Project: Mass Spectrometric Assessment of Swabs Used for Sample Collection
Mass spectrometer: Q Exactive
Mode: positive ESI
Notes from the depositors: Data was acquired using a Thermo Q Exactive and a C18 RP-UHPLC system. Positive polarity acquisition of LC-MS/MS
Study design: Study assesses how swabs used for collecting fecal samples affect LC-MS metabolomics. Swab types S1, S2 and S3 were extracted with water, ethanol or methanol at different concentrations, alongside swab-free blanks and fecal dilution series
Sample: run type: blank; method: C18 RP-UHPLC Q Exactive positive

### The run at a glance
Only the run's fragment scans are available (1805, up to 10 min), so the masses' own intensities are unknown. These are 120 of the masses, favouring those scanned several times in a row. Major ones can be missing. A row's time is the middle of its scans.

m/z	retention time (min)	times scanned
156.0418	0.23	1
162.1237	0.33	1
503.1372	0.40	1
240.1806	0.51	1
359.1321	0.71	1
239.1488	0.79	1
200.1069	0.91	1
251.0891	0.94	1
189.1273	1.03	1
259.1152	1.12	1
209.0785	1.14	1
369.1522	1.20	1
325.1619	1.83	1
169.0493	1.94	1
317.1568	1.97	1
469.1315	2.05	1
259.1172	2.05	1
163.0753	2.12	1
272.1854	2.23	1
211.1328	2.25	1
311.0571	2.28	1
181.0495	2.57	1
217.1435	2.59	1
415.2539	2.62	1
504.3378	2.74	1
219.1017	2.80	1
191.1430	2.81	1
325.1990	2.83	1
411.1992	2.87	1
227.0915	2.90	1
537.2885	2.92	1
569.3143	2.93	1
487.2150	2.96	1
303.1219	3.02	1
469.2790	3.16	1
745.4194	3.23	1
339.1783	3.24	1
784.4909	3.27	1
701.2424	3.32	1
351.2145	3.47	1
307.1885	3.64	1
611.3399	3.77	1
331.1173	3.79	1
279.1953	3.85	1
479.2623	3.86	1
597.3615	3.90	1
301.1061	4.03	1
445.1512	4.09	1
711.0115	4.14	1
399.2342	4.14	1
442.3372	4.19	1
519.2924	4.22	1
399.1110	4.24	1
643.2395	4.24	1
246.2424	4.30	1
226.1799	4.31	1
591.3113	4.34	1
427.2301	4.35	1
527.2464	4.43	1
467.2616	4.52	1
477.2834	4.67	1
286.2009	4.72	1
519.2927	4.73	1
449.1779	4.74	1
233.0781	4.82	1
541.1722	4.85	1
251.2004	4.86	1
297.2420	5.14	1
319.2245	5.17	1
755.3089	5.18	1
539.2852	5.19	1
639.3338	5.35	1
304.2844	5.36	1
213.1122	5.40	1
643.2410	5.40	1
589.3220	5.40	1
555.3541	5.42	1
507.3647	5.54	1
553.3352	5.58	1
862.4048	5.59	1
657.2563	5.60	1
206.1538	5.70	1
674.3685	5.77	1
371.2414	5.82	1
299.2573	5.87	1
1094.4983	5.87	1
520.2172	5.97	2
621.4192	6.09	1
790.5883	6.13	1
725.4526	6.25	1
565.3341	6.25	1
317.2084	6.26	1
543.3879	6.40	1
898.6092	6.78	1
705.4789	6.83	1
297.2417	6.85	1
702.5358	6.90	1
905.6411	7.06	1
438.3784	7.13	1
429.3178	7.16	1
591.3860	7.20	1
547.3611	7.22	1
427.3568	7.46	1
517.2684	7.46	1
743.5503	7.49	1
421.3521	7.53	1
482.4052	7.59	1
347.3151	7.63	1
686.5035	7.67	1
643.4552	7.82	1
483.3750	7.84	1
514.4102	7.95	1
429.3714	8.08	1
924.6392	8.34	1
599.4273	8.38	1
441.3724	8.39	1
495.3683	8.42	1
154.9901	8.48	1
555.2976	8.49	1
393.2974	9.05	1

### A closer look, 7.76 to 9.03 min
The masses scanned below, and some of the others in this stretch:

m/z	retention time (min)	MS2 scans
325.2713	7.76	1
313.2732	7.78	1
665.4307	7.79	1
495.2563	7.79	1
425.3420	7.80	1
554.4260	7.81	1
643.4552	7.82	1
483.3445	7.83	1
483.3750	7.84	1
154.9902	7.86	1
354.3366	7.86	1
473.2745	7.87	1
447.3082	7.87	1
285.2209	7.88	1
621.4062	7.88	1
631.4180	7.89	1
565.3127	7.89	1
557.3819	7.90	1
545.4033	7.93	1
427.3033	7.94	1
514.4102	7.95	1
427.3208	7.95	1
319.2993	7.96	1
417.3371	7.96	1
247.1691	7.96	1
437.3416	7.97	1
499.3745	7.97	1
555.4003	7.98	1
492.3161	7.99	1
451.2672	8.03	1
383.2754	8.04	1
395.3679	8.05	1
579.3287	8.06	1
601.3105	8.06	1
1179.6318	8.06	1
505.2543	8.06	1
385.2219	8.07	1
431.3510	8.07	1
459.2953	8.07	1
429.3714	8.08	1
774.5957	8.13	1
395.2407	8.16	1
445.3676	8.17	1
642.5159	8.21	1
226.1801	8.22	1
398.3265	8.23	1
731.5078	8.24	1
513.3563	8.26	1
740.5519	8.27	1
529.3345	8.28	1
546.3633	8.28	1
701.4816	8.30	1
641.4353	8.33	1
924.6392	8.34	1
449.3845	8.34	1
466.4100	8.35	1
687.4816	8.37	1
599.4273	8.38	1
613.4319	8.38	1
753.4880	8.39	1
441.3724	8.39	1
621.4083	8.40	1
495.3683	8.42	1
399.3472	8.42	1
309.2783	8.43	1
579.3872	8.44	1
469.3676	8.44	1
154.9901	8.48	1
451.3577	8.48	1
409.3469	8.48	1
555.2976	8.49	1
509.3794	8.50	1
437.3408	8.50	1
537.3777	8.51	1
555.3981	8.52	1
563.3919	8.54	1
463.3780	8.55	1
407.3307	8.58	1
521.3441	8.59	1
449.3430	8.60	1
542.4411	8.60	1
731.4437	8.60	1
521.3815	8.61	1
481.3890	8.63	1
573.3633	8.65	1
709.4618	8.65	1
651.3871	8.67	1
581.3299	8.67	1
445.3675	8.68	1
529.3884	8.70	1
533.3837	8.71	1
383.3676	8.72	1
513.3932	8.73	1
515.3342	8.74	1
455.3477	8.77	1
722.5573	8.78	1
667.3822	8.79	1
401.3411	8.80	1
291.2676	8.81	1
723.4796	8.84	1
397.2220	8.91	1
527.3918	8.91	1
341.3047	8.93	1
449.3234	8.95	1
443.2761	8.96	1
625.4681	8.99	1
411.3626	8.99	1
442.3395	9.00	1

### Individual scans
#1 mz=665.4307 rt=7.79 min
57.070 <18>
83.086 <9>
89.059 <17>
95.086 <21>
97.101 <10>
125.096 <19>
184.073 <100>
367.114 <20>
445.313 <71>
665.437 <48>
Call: Small ions: 97.101 C7H13+, 95.086 C7H11+, 89.059 C4H9O2+, 83.086 C6H11+, 57.070 C4H9+. Possible markers: 89.059 (polyethylene glycol unit).

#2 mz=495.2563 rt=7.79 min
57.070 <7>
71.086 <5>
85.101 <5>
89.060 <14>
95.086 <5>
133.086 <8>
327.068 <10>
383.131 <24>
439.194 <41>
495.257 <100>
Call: Best ion formula, uncertain: C24H40NaO9+. This ion alone may not settle the call.
Peaks:
  57.070 = C4H9+
  71.086 = C5H11+
  85.101 = C6H13+
  89.060 = C4H9O2+
  95.086 = C7H11+
  133.086 = C6H13O3+
  327.068 = C12H16NaO9+
  383.131 = C16H24NaO9+
  439.194 = C20H32NaO9+
  495.257 = C24H40NaO9+ (precursor)

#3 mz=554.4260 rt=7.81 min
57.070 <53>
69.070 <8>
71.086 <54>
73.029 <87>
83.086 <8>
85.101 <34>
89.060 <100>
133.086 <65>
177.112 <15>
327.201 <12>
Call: Likely formula C28H56O9 ([M+NH4]+, ion C28H60NO9+).
Candidates for C28H56O9 [M+NH4]+, with the chance of each:
  CCCCCCCCCCCCCC(=O)OCCOCCOCCOCCOCCOCCOCCO 0.25
  other 0.75
Peaks:
  57.070 = C4H9+
  69.070 = C5H9+
  71.086 = C5H11+
  73.029 = C3H5O2+
  83.086 = C6H11+
  85.101 = C6H13+
  89.060 = C4H9O2+
  133.086 = C6H13O3+
  177.112 = C8H17O4+
  327.201 = C14H31O8+

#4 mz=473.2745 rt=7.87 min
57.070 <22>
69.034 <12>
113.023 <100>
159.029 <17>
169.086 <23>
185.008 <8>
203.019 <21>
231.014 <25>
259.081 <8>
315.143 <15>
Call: Likely formula C24H40O9 ([M+H]+, ion C24H41O9+). Class: Carboxylic acids and derivatives.
Candidates for C24H40O9 [M+H]+, with the chance of each:
  tetrabutyl oxolane-2,3,4,5-tetracarboxylate, CCCCOC(=O)C1OC(C(=O)OCCCC)C(C(=O)OCCCC)C1C(=O)OCCCC 0.15
  tetrakis(2-methylpropyl) oxolane-2,3,4,5-tetracarboxylate, CC(C)COC(=O)C1OC(C(=O)OCC(C)C)C(C(=O)OCC(C)C)C1C(=O)OCC(C)C 0.13
  other 0.72
Peaks:
  57.070 = C4H9+
  69.034 = C4H5O+
  113.023 = C5H5O3+
  159.029 = C6H7O5+
  169.086 = C9H13O3+
  185.008 = C7H5O6+
  203.019 = C7H7O7+
  231.014 = C8H7O8+
  259.081 = C11H15O7+
  315.143 = C15H23O7+

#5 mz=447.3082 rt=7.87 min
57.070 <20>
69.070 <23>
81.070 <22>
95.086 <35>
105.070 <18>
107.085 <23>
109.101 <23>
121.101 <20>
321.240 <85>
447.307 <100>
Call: Likely formula C25H44O5 ([M+Na]+, ion C25H44NaO5+).
Peaks:
  57.070 = C4H9+
  69.070 = C5H9+
  81.070 = C6H9+
  95.086 = C7H11+
  105.070 = C8H9+
  107.085 = C8H11+
  109.101 = C8H13+
  121.101 = C9H13+
  321.240 = C18H34NaO3+
  447.307 = C25H44NaO5+ (precursor)

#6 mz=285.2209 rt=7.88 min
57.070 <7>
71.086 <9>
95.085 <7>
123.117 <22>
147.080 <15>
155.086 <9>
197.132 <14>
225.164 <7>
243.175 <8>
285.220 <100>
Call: Likely formula C20H28O ([M+H]+, ion C20H29O+). Class: Prenol lipids.
Candidates for C20H28O [M+H]+, with the chance of each:
  7-Dehydroabietanone, CC(C)c1ccc2c(c1)C(=O)CC1C(C)(C)CCCC21C 0.49
  other 0.51
Peaks:
  57.070 = C4H9+
  71.086 = C5H11+
  95.085 = C7H11+
  123.117 = C9H15+
  147.080 = C10H11O+
  155.086 = C12H11+
  197.132 = C15H17+
  225.164 = C17H21+
  243.175 = C17H23O+
  285.220 = C20H29O+ (precursor)

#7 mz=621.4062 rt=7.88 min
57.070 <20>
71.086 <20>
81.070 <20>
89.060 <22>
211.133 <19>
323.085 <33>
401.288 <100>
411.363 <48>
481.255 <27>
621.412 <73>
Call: Best ion formula, uncertain: C30H63NaO9P+. This ion alone may not settle the call.
Peaks:
  57.070 = C4H9+
  71.086 = C5H11+
  81.070 = C6H9+
  89.060 = C4H9O2+
  211.133 = C12H19O3+
  401.288 = C20H42NaO6+
  411.363 = C29H47O+
  481.255 = C20H43NaO9P+
  621.412 = C30H63NaO9P+ (precursor)

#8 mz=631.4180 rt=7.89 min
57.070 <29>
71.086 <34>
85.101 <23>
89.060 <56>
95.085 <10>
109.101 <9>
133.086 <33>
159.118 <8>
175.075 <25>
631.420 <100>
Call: Small ions: 109.101 C8H13+, 95.085 C7H11+, 89.060 C4H9O2+, 85.101 C6H13+, 71.086 C5H11+, 57.070 C4H9+. Possible markers: 89.060 (polyethylene glycol unit). Tentative formulas, best first: C37H59O8+ 0.41.

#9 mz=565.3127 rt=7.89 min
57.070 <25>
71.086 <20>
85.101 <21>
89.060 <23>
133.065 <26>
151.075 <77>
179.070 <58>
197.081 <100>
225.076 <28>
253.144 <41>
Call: Small ions: 89.060 C4H9O2+, 85.101 C6H13+, 71.086 C5H11+, 57.070 C4H9+. Possible markers: 89.060 (polyethylene glycol unit). Tentative formulas, best first: C27H50O10P+ 0.28; C29H45N2O9+ 0.23; C34H45O7+ 0.20.

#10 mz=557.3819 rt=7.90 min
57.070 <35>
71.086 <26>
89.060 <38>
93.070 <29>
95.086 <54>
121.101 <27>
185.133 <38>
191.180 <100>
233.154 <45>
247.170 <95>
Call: Likely formula C34H52O6 ([M+H]+, ion C34H53O6+). Class: Prenol lipids.
Peaks:
  57.070 = C4H9+
  71.086 = C5H11+
  93.070 = C7H9+
  95.086 = C7H11+
  121.101 = C9H13+
  185.133 = C14H17+
  191.180 = C14H23+
  233.154 = C15H21O2+
  247.170 = C16H23O2+

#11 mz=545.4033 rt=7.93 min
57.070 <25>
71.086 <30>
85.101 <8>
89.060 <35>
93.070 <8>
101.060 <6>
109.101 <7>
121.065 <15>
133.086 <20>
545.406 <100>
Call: Tentative formulas, best first: C30H57O8+ 0.68. If right, neutral C30H56O8, [M+H]+. If C30H57O8+: fragment formulas: 121.065 C8H9O+, 109.101 C8H13+, 101.060 C5H9O2+, 93.070 C7H9+, 85.101 C6H13+, 71.086 C5H11+, 57.070 C4H9+.

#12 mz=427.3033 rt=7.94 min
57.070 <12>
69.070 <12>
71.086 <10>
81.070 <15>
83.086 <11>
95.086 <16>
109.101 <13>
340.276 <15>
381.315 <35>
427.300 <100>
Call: Small ions: 109.101 C8H13+, 95.086 C7H11+, 83.086 C6H11+, 81.070 C6H9+, 71.086 C5H11+, 69.070 C5H9+, 57.070 C4H9+.

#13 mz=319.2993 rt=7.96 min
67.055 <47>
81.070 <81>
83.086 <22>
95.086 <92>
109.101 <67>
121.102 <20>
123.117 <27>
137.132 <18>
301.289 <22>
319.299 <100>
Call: Likely formula C22H40O2 ([M+H-H2O]+, ion C22H39O+). Class: Fatty Acyls.
Peaks:
  67.055 = C5H7+
  81.070 = C6H9+
  83.086 = C6H11+
  95.086 = C7H11+
  109.101 = C8H13+
  121.102 = C9H13+
  123.117 = C9H15+
  137.132 = C10H17+
  301.289 = C22H37+
  319.299 = C22H39O+ (precursor)

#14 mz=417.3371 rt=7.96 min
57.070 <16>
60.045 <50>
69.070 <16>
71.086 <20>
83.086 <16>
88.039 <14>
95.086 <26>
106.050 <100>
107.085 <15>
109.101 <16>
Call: Best ion formula, uncertain: C27H45O3+. A better scan would help confirm this.
Candidates for C27H44O3 [M+H]+, with the chance of each:
  Calcitriol, C=C1C(=CC=C2CCCC3(C)C2CCC3C(C)CCCC(C)(C)O)CC(O)CC1O 0.06
  C=C1CCC(O)C(O)C1=CC=C1CCCC2(C)C1CCC2C(C)CCCC(C)(C)O 0.04
  Tacalcitol, C=C1C(=CC=C2CCCC3(C)C2CCC3C(C)CCC(O)C(C)C)CC(O)CC1O 0.03
  other 0.87
Peaks:
  57.070 = C4H9+
  69.070 = C5H9+
  71.086 = C5H11+
  83.086 = C6H11+
  95.086 = C7H11+
  107.085 = C8H11+
  109.101 = C8H13+

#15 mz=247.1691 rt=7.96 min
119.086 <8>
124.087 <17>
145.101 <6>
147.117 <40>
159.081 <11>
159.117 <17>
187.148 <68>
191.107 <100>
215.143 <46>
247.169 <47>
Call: Best ion formula, uncertain: C16H23O2+. This spectrum alone may not be enough to confirm it.
Peaks:
  119.086 = C9H11+
  145.101 = C11H13+
  147.117 = C11H15+
  159.081 = C11H11O+
  159.117 = C12H15+
  187.148 = C14H19+
  191.107 = C12H15O2+
  215.143 = C15H19O+
  247.169 = C16H23O2+ (precursor)

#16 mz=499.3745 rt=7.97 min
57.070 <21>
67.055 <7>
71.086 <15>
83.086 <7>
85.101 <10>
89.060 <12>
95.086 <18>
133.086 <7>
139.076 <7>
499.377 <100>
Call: Best ion formula, uncertain: C30H52NaO4+.
Peaks:
  57.070 = C4H9+
  67.055 = C5H7+
  71.086 = C5H11+
  83.086 = C6H11+
  85.101 = C6H13+
  95.086 = C7H11+
  139.076 = C8H11O2+
  499.377 = C30H52NaO4+ (precursor)

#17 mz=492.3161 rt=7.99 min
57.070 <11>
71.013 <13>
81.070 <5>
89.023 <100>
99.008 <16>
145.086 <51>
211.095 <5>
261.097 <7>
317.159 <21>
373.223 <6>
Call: Likely formula C24H42O9 ([M+NH4]+, ion C24H46NO9+).
Peaks:
  57.070 = C4H9+
  71.013 = C3H3O2+
  81.070 = C6H9+
  89.023 = C3H5O3+
  99.008 = C4H3O3+
  145.086 = C7H13O3+
  261.097 = C11H17O7+
  317.159 = C15H25O7+
  373.223 = C19H33O7+

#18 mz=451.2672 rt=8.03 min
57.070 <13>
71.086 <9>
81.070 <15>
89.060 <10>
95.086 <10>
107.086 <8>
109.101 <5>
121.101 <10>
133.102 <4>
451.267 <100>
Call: Small ions: 133.102 C10H13+, 121.101 C9H13+, 109.101 C8H13+, 107.086 C8H11+, 95.086 C7H11+, 89.060 C4H9O2+, 81.070 C6H9+, 71.086 C5H11+, 57.070 C4H9+. Possible markers: 89.060 (polyethylene glycol unit). Tentative formulas, best first: C25H39O7+ 0.32.

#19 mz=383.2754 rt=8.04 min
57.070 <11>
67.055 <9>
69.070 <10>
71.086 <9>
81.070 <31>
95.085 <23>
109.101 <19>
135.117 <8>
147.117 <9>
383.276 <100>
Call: Small ions: 147.117 C11H15+, 135.117 C10H15+, 109.101 C8H13+, 95.085 C7H11+, 81.070 C6H9+, 71.086 C5H11+, 69.070 C5H9+, 67.055 C5H7+, 57.070 C4H9+. Tentative formulas, best first: C17H39N2O7+ 0.23.

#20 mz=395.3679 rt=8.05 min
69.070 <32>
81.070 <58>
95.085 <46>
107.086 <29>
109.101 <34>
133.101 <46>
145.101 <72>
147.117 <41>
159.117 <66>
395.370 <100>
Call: Likely formula C29H50O2 ([M+H-2H2O]+, ion C29H47+). Class: Steroids and steroid derivatives.
Peaks:
  69.070 = C5H9+
  81.070 = C6H9+
  95.085 = C7H11+
  107.086 = C8H11+
  109.101 = C8H13+
  133.101 = C10H13+
  145.101 = C11H13+
  147.117 = C11H15+
  159.117 = C12H15+
  395.370 = C29H47+ (precursor)

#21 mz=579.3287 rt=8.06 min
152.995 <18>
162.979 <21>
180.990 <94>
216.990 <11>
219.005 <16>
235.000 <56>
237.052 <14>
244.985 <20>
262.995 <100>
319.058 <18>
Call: Best ion formula, uncertain: C28H52O10P+.
Peaks:
  152.995 = C3H6O5P+
  162.979 = C4H4O5P+
  180.990 = C4H6O6P+
  216.990 = C7H6O6P+
  219.005 = C7H8O6P+
  235.000 = C7H8O7P+
  237.052 = C8H14O6P+
  244.985 = C8H6O7P+
  262.995 = C8H8O8P+

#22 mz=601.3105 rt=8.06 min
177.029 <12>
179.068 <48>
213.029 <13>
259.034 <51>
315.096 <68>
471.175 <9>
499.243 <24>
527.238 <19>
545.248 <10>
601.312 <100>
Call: Likely formula C28H51O10P ([M+Na]+, ion C28H51NaO10P+).
Peaks:
  177.029 = C4H11NaO4P+
  179.068 = C8H12NaO3+
  213.029 = C7H11NaO4P+
  259.034 = C8H13NaO6P+
  315.096 = C12H21NaO6P+
  471.175 = C20H33NaO9P+
  527.238 = C24H41NaO9P+
  545.248 = C24H43NaO10P+
  601.312 = C28H51NaO10P+ (precursor)

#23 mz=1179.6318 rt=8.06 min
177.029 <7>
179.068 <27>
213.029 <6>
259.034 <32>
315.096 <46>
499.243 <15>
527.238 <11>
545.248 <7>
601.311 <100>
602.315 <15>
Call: Comes out with scan 22, and the two masses fit one molecule, C28H51O10P, as [M+Na]+ there and [2M+Na]+ here. That would make the ion C56H102NaO20P2+.

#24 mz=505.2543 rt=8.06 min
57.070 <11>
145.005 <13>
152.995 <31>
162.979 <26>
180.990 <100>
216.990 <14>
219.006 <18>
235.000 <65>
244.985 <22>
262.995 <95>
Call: Small ions: 57.070 C4H9+. Tentative formulas, best first: C24H42O9P+ 0.31.

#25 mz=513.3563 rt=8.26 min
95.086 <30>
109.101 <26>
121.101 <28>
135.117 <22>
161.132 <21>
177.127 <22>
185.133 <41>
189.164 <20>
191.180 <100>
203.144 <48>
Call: Level 4: C32H48O5 | [M+H]+.
Peaks:
  95.086 = C7H11+
  109.101 = C8H13+
  121.101 = C9H13+
  135.117 = C10H15+
  161.132 = C12H17+
  177.127 = C12H17O+
  185.133 = C14H17+
  189.164 = C14H21+
  191.180 = C14H23+
  203.144 = C14H19O+

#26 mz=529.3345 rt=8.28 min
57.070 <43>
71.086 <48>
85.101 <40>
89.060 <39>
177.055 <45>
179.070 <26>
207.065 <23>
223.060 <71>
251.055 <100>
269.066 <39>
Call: Best ion formula, uncertain: C28H49O9+. This ion alone may not settle the call.
Peaks:
  57.070 = C4H9+
  71.086 = C5H11+
  85.101 = C6H13+
  89.060 = C4H9O2+
  177.055 = C10H9O3+
  179.070 = C10H11O3+
  207.065 = C11H11O4+
  223.060 = C11H11O5+
  251.055 = C12H11O6+
  269.066 = C12H13O7+

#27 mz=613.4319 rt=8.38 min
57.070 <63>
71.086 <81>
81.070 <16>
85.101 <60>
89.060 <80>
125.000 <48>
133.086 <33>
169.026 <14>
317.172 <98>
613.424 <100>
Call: Small ions: 133.086 C6H13O3+, 89.060 C4H9O2+, 85.101 C6H13+, 81.070 C6H9+, 71.086 C5H11+, 57.070 C4H9+. Possible markers: 133.086 (polyethylene glycol unit), 89.060 (polyethylene glycol unit).

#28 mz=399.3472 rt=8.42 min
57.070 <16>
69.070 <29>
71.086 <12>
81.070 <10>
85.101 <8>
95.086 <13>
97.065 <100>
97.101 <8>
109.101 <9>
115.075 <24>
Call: Likely formula C24H46O4 ([M+H]+, ion C24H47O4+).
Peaks:
  57.070 = C4H9+
  69.070 = C5H9+
  71.086 = C5H11+
  81.070 = C6H9+
  85.101 = C6H13+
  95.086 = C7H11+
  97.065 = C6H9O+
  97.101 = C7H13+
  109.101 = C8H13+
  115.075 = C6H11O2+

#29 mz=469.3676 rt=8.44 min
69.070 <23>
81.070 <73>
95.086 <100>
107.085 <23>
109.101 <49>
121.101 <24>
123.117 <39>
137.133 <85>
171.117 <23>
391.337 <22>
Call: Ion formula C31H49O3+; adduct and structure open.
Peaks:
  69.070 = C5H9+
  81.070 = C6H9+
  95.086 = C7H11+
  107.085 = C8H11+
  109.101 = C8H13+
  121.101 = C9H13+
  123.117 = C9H15+
  137.133 = C10H17+
  171.117 = C13H15+
  391.337 = C29H43+

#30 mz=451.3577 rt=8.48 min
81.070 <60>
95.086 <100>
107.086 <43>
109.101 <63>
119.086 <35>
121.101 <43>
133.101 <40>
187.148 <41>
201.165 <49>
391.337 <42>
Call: Ion formula C31H47O2+; adduct and structure open. Class: Prenol lipids.
Peaks:
  81.070 = C6H9+
  95.086 = C7H11+
  107.086 = C8H11+
  109.101 = C8H13+
  119.086 = C9H11+
  121.101 = C9H13+
  133.101 = C10H13+
  187.148 = C14H19+
  201.165 = C15H21+
  391.337 = C29H43+

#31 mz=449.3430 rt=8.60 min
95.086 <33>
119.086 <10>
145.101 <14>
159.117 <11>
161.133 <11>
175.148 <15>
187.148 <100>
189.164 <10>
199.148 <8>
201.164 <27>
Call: Level 4: C31H45O2+.
Peaks:
  95.086 = C7H11+
  119.086 = C9H11+
  145.101 = C11H13+
  159.117 = C12H15+
  161.133 = C12H17+
  175.148 = C13H19+
  187.148 = C14H19+
  189.164 = C14H21+
  199.148 = C15H19+
  201.164 = C15H21+

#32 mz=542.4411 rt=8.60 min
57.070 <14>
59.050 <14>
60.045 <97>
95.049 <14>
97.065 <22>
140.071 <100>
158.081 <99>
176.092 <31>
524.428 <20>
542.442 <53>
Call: Best ion formula, uncertain: C31H60NO6+.
Peaks:
  57.070 = C4H9+
  59.050 = C3H7O+
  60.045 = C2H6NO+
  95.049 = C6H7O+
  97.065 = C6H9O+
  140.071 = C7H10NO2+
  158.081 = C7H12NO3+
  176.092 = C7H14NO4+
  542.442 = C31H60NO6+ (precursor)

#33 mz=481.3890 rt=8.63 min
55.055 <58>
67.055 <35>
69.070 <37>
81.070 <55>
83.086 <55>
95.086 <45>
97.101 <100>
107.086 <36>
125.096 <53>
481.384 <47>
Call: Ion formula C29H53O5+; adduct and structure open. Class: Glycerolipids.
Peaks:
  55.055 = C4H7+
  67.055 = C5H7+
  69.070 = C5H9+
  81.070 = C6H9+
  83.086 = C6H11+
  95.086 = C7H11+
  97.101 = C7H13+
  107.086 = C8H11+
  481.384 = C29H53O5+ (precursor)

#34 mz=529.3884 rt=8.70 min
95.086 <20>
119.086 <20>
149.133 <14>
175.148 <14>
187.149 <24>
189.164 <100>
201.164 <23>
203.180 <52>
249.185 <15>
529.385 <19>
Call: Likely formula C33H52O5 ([M+H]+, ion C33H53O5+). Class: Prenol lipids.
Peaks:
  95.086 = C7H11+
  119.086 = C9H11+
  149.133 = C11H17+
  175.148 = C13H19+
  187.149 = C14H19+
  189.164 = C14H21+
  201.164 = C15H21+
  203.180 = C15H23+
  249.185 = C16H25O2+
  529.385 = C33H53O5+ (precursor)

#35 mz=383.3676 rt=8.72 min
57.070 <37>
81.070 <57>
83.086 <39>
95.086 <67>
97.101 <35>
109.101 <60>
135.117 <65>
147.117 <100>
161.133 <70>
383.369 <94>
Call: Ion formula C28H47+; adduct and structure open. Class: Steroids and steroid derivatives.
Candidates, with the chance of each:
  Campesterol, CC(C)C(C)CCC(C)C1CCC2C3CC=C4CC(O)CCC4(C)C3CCC12C as [M+H-H2O]+ 0.26
  6alpha-hydroxycampestanol, CC(C)C(C)CCC(C)C1CCC2C3CC(O)C4CC(O)CCC4(C)C3CCC12C as [M+H-2H2O]+ 0.04
  other 0.70
Peaks:
  57.070 = C4H9+
  81.070 = C6H9+
  83.086 = C6H11+
  95.086 = C7H11+
  97.101 = C7H13+
  109.101 = C8H13+
  135.117 = C10H15+
  147.117 = C11H15+
  161.133 = C12H17+
  383.369 = C28H47+ (precursor)

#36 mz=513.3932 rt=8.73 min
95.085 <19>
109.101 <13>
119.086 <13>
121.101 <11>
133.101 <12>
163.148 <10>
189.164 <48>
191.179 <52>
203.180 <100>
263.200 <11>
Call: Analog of Ursolic acid 3-acetate (CC(=O)OC1CCC2(C)C(CCC3(C)C2CC=C2C4C(C)C(C)CCC4(C(=O)O)CCC23C)C1(C)C); mass difference +14.0157, +CH2. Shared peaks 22, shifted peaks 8. Formula C33H52O4, [M+H]+. Probably one more CH2 (methylated form or homolog); the site is not known. Treat the relationship as a lead only.
Peaks:
  95.085 = C7H11+
  109.101 = C8H13+
  119.086 = C9H11+
  121.101 = C9H13+
  133.101 = C10H13+
  163.148 = C12H19+
  189.164 = C14H21+
  191.179 = C14H23+
  203.180 = C15H23+
  263.200 = C17H27O2+

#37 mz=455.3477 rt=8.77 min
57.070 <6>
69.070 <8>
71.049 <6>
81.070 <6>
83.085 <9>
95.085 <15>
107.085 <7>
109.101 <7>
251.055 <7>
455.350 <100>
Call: Best ion formula, uncertain: C25H47N2O5+.
Peaks:
  57.070 = C4H9+
  69.070 = C5H9+
  71.049 = C4H7O+
  81.070 = C6H9+
  83.085 = C6H11+
  95.085 = C7H11+
  107.085 = C8H11+
  109.101 = C8H13+
  455.350 = C25H47N2O5+ (precursor)

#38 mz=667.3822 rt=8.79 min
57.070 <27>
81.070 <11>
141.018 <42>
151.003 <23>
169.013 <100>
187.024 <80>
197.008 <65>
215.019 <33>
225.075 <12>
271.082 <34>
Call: Tentative formulas, best first: C39H55O9+ 0.60. If right, neutral C39H54O9, [M+H]+. If C39H55O9+: assigned product ions: 271.082 C12H15O7+, 225.075 C11H13O5+, 215.019 C8H7O7+, 197.008 C8H5O6+, 187.024 C7H7O6+, 169.013 C7H5O5+, 141.018 C6H5O4+, 81.070 C6H9+, 57.070 C4H9+.

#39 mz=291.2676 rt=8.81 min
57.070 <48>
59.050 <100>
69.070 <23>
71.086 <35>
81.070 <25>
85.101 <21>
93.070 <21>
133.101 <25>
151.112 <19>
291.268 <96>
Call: Ion formula C20H35O+; adduct and structure open.
Peaks:
  57.070 = C4H9+
  59.050 = C3H7O+
  69.070 = C5H9+
  71.086 = C5H11+
  81.070 = C6H9+
  85.101 = C6H13+
  93.070 = C7H9+
  133.101 = C10H13+
  151.112 = C10H15O+
  291.268 = C20H35O+ (precursor)

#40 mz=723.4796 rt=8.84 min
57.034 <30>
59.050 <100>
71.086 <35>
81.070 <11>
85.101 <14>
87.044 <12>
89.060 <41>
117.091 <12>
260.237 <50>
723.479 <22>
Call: Small ions: 89.060 C4H9O2+, 87.044 C4H7O2+, 85.101 C6H13+, 81.070 C6H9+, 71.086 C5H11+, 59.050 C3H7O+, 57.034 C3H5O+. Possible markers: 89.060 (polyethylene glycol unit). Tentative formulas, best first: C39H67N2O10+ 0.12.

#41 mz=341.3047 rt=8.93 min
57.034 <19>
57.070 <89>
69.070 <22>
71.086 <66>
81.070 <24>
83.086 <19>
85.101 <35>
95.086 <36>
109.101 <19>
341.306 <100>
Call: Ion formula C21H41O3+; adduct and structure open. Class: Glycerolipids.
Peaks:
  57.034 = C3H5O+
  57.070 = C4H9+
  69.070 = C5H9+
  71.086 = C5H11+
  81.070 = C6H9+
  83.086 = C6H11+
  85.101 = C6H13+
  95.086 = C7H11+
  109.101 = C8H13+
  341.306 = C21H41O3+ (precursor)

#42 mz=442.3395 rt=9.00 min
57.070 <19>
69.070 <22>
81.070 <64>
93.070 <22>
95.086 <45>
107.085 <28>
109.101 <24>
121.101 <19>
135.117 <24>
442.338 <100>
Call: Small ions: 135.117 C10H15+, 121.101 C9H13+, 109.101 C8H13+, 107.085 C8H11+, 95.086 C7H11+, 93.070 C7H9+, 81.070 C6H9+, 69.070 C5H9+, 57.070 C4H9+.

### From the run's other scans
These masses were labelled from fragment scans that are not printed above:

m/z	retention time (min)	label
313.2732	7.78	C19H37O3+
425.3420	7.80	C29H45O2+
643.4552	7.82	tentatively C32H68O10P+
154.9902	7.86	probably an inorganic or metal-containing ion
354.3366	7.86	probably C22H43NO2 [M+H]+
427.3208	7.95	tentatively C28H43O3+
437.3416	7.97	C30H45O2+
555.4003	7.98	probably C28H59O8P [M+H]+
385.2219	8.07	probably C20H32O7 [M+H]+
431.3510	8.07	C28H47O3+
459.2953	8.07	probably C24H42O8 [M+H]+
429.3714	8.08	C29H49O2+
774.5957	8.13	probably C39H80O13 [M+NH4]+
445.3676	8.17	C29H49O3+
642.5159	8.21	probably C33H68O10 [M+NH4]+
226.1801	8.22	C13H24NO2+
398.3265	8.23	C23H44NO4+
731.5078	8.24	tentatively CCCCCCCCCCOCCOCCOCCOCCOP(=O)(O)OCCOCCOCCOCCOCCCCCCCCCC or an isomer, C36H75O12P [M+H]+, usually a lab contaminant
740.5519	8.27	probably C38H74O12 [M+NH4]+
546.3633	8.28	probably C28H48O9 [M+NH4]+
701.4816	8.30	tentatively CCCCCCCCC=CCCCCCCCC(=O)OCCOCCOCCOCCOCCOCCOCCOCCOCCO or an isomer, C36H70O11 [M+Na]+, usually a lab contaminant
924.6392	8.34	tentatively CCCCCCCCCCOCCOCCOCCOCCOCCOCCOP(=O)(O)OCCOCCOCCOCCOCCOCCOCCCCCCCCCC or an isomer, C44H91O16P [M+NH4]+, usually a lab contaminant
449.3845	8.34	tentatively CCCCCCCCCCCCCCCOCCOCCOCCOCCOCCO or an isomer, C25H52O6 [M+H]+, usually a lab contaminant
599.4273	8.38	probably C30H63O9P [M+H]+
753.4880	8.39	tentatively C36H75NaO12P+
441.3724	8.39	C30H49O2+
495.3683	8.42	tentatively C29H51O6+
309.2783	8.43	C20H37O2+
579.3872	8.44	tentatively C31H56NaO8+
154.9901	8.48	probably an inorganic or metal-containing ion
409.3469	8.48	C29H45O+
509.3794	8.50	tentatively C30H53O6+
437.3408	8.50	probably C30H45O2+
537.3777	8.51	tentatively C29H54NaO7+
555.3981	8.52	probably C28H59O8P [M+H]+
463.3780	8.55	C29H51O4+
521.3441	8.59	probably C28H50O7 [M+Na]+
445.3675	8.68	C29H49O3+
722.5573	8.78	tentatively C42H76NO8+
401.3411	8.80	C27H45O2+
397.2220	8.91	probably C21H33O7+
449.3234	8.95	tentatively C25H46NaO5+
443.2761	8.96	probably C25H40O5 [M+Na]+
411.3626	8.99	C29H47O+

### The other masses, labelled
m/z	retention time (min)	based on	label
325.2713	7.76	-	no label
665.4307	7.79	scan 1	no label
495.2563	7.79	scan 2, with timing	probably [M+Na]+ of the molecule that gives 473.2745 (C24H40O9)
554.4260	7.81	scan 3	probably C28H56O9 [M+NH4]+
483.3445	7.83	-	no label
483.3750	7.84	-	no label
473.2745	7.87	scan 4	probably C24H40O9 [M+H]+
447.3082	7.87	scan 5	probably C25H44O5 [M+Na]+
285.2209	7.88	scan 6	probably C20H28O [M+H]+
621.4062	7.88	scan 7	tentatively C30H63NaO9P+
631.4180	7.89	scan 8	no label
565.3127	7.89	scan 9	no label
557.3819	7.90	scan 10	probably C34H52O6 [M+H]+
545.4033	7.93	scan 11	no label
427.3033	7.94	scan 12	no label
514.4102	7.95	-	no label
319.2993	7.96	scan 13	probably C22H40O2 [M+H-H2O]+
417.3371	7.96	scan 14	tentatively C27H45O3+
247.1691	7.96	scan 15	tentatively C16H23O2+
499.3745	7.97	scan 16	tentatively C30H52NaO4+
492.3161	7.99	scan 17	probably C24H42O9 [M+NH4]+
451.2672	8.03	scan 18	no label
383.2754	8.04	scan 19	no label
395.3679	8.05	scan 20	probably C29H50O2 [M+H-2H2O]+
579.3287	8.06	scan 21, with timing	probably [M+H]+ of the molecule that gives 601.3105 (C28H51O10P)
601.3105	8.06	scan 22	probably C28H51O10P [M+Na]+
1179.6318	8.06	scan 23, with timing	probably [2M+Na]+ of the molecule that gives 601.3105 (C28H51O10P)
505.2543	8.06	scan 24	no label
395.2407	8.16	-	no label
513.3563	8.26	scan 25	probably C32H48O5 [M+H]+
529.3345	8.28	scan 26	tentatively C28H49O9+
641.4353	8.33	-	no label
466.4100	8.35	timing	probably [M+NH4]+ of the molecule that gives 449.3845 (tentatively CCCCCCCCCCCCCCCOCCOCCOCCOCCOCCO or an isomer), usually a lab contaminant
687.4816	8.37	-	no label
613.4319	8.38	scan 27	no label
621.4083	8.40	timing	probably [M+Na]+ of the molecule that gives 599.4273 (C30H63O9P)
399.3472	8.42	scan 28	probably C24H46O4 [M+H]+
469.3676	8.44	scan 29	C31H49O3+
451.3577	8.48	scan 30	C31H47O2+
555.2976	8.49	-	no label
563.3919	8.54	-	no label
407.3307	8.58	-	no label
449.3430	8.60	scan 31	C31H45O2+
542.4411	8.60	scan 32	tentatively C31H60NO6+
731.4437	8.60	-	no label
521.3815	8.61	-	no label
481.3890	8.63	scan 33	C29H53O5+
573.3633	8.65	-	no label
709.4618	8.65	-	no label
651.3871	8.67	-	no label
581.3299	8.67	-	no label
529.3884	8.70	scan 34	probably C33H52O5 [M+H]+
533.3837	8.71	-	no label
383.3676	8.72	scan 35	C28H47+
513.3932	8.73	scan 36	probably C33H52O4 [M+H]+
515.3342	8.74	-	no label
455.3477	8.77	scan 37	tentatively C25H47N2O5+
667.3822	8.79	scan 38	no label
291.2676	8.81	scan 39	C20H35O+
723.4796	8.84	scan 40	no label
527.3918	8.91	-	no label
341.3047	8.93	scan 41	C21H41O3+
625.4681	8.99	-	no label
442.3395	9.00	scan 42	no label

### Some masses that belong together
- At 7.87 min, 2 masses probably come from one molecule, C24H40O9: 473.2745 [M+H]+ and 495.2563 [M+Na]+.
- At 8.06 min, 3 masses probably come from one molecule, C28H51O10P: 601.3105 [M+Na]+, 579.3287 [M+H]+ and 1179.6318 [2M+Na]+.
- At 8.34 min, 2 masses probably come from one molecule, tentatively CCCCCCCCCCCCCCCOCCOCCOCCOCCOCCO or an isomer (C25H52O6), usually a lab contaminant: 449.3845 [M+H]+ and 466.4100 [M+NH4]+.
- At 8.38 min, 2 masses probably come from one molecule, C30H63O9P: 599.4273 [M+H]+ and 621.4083 [M+Na]+.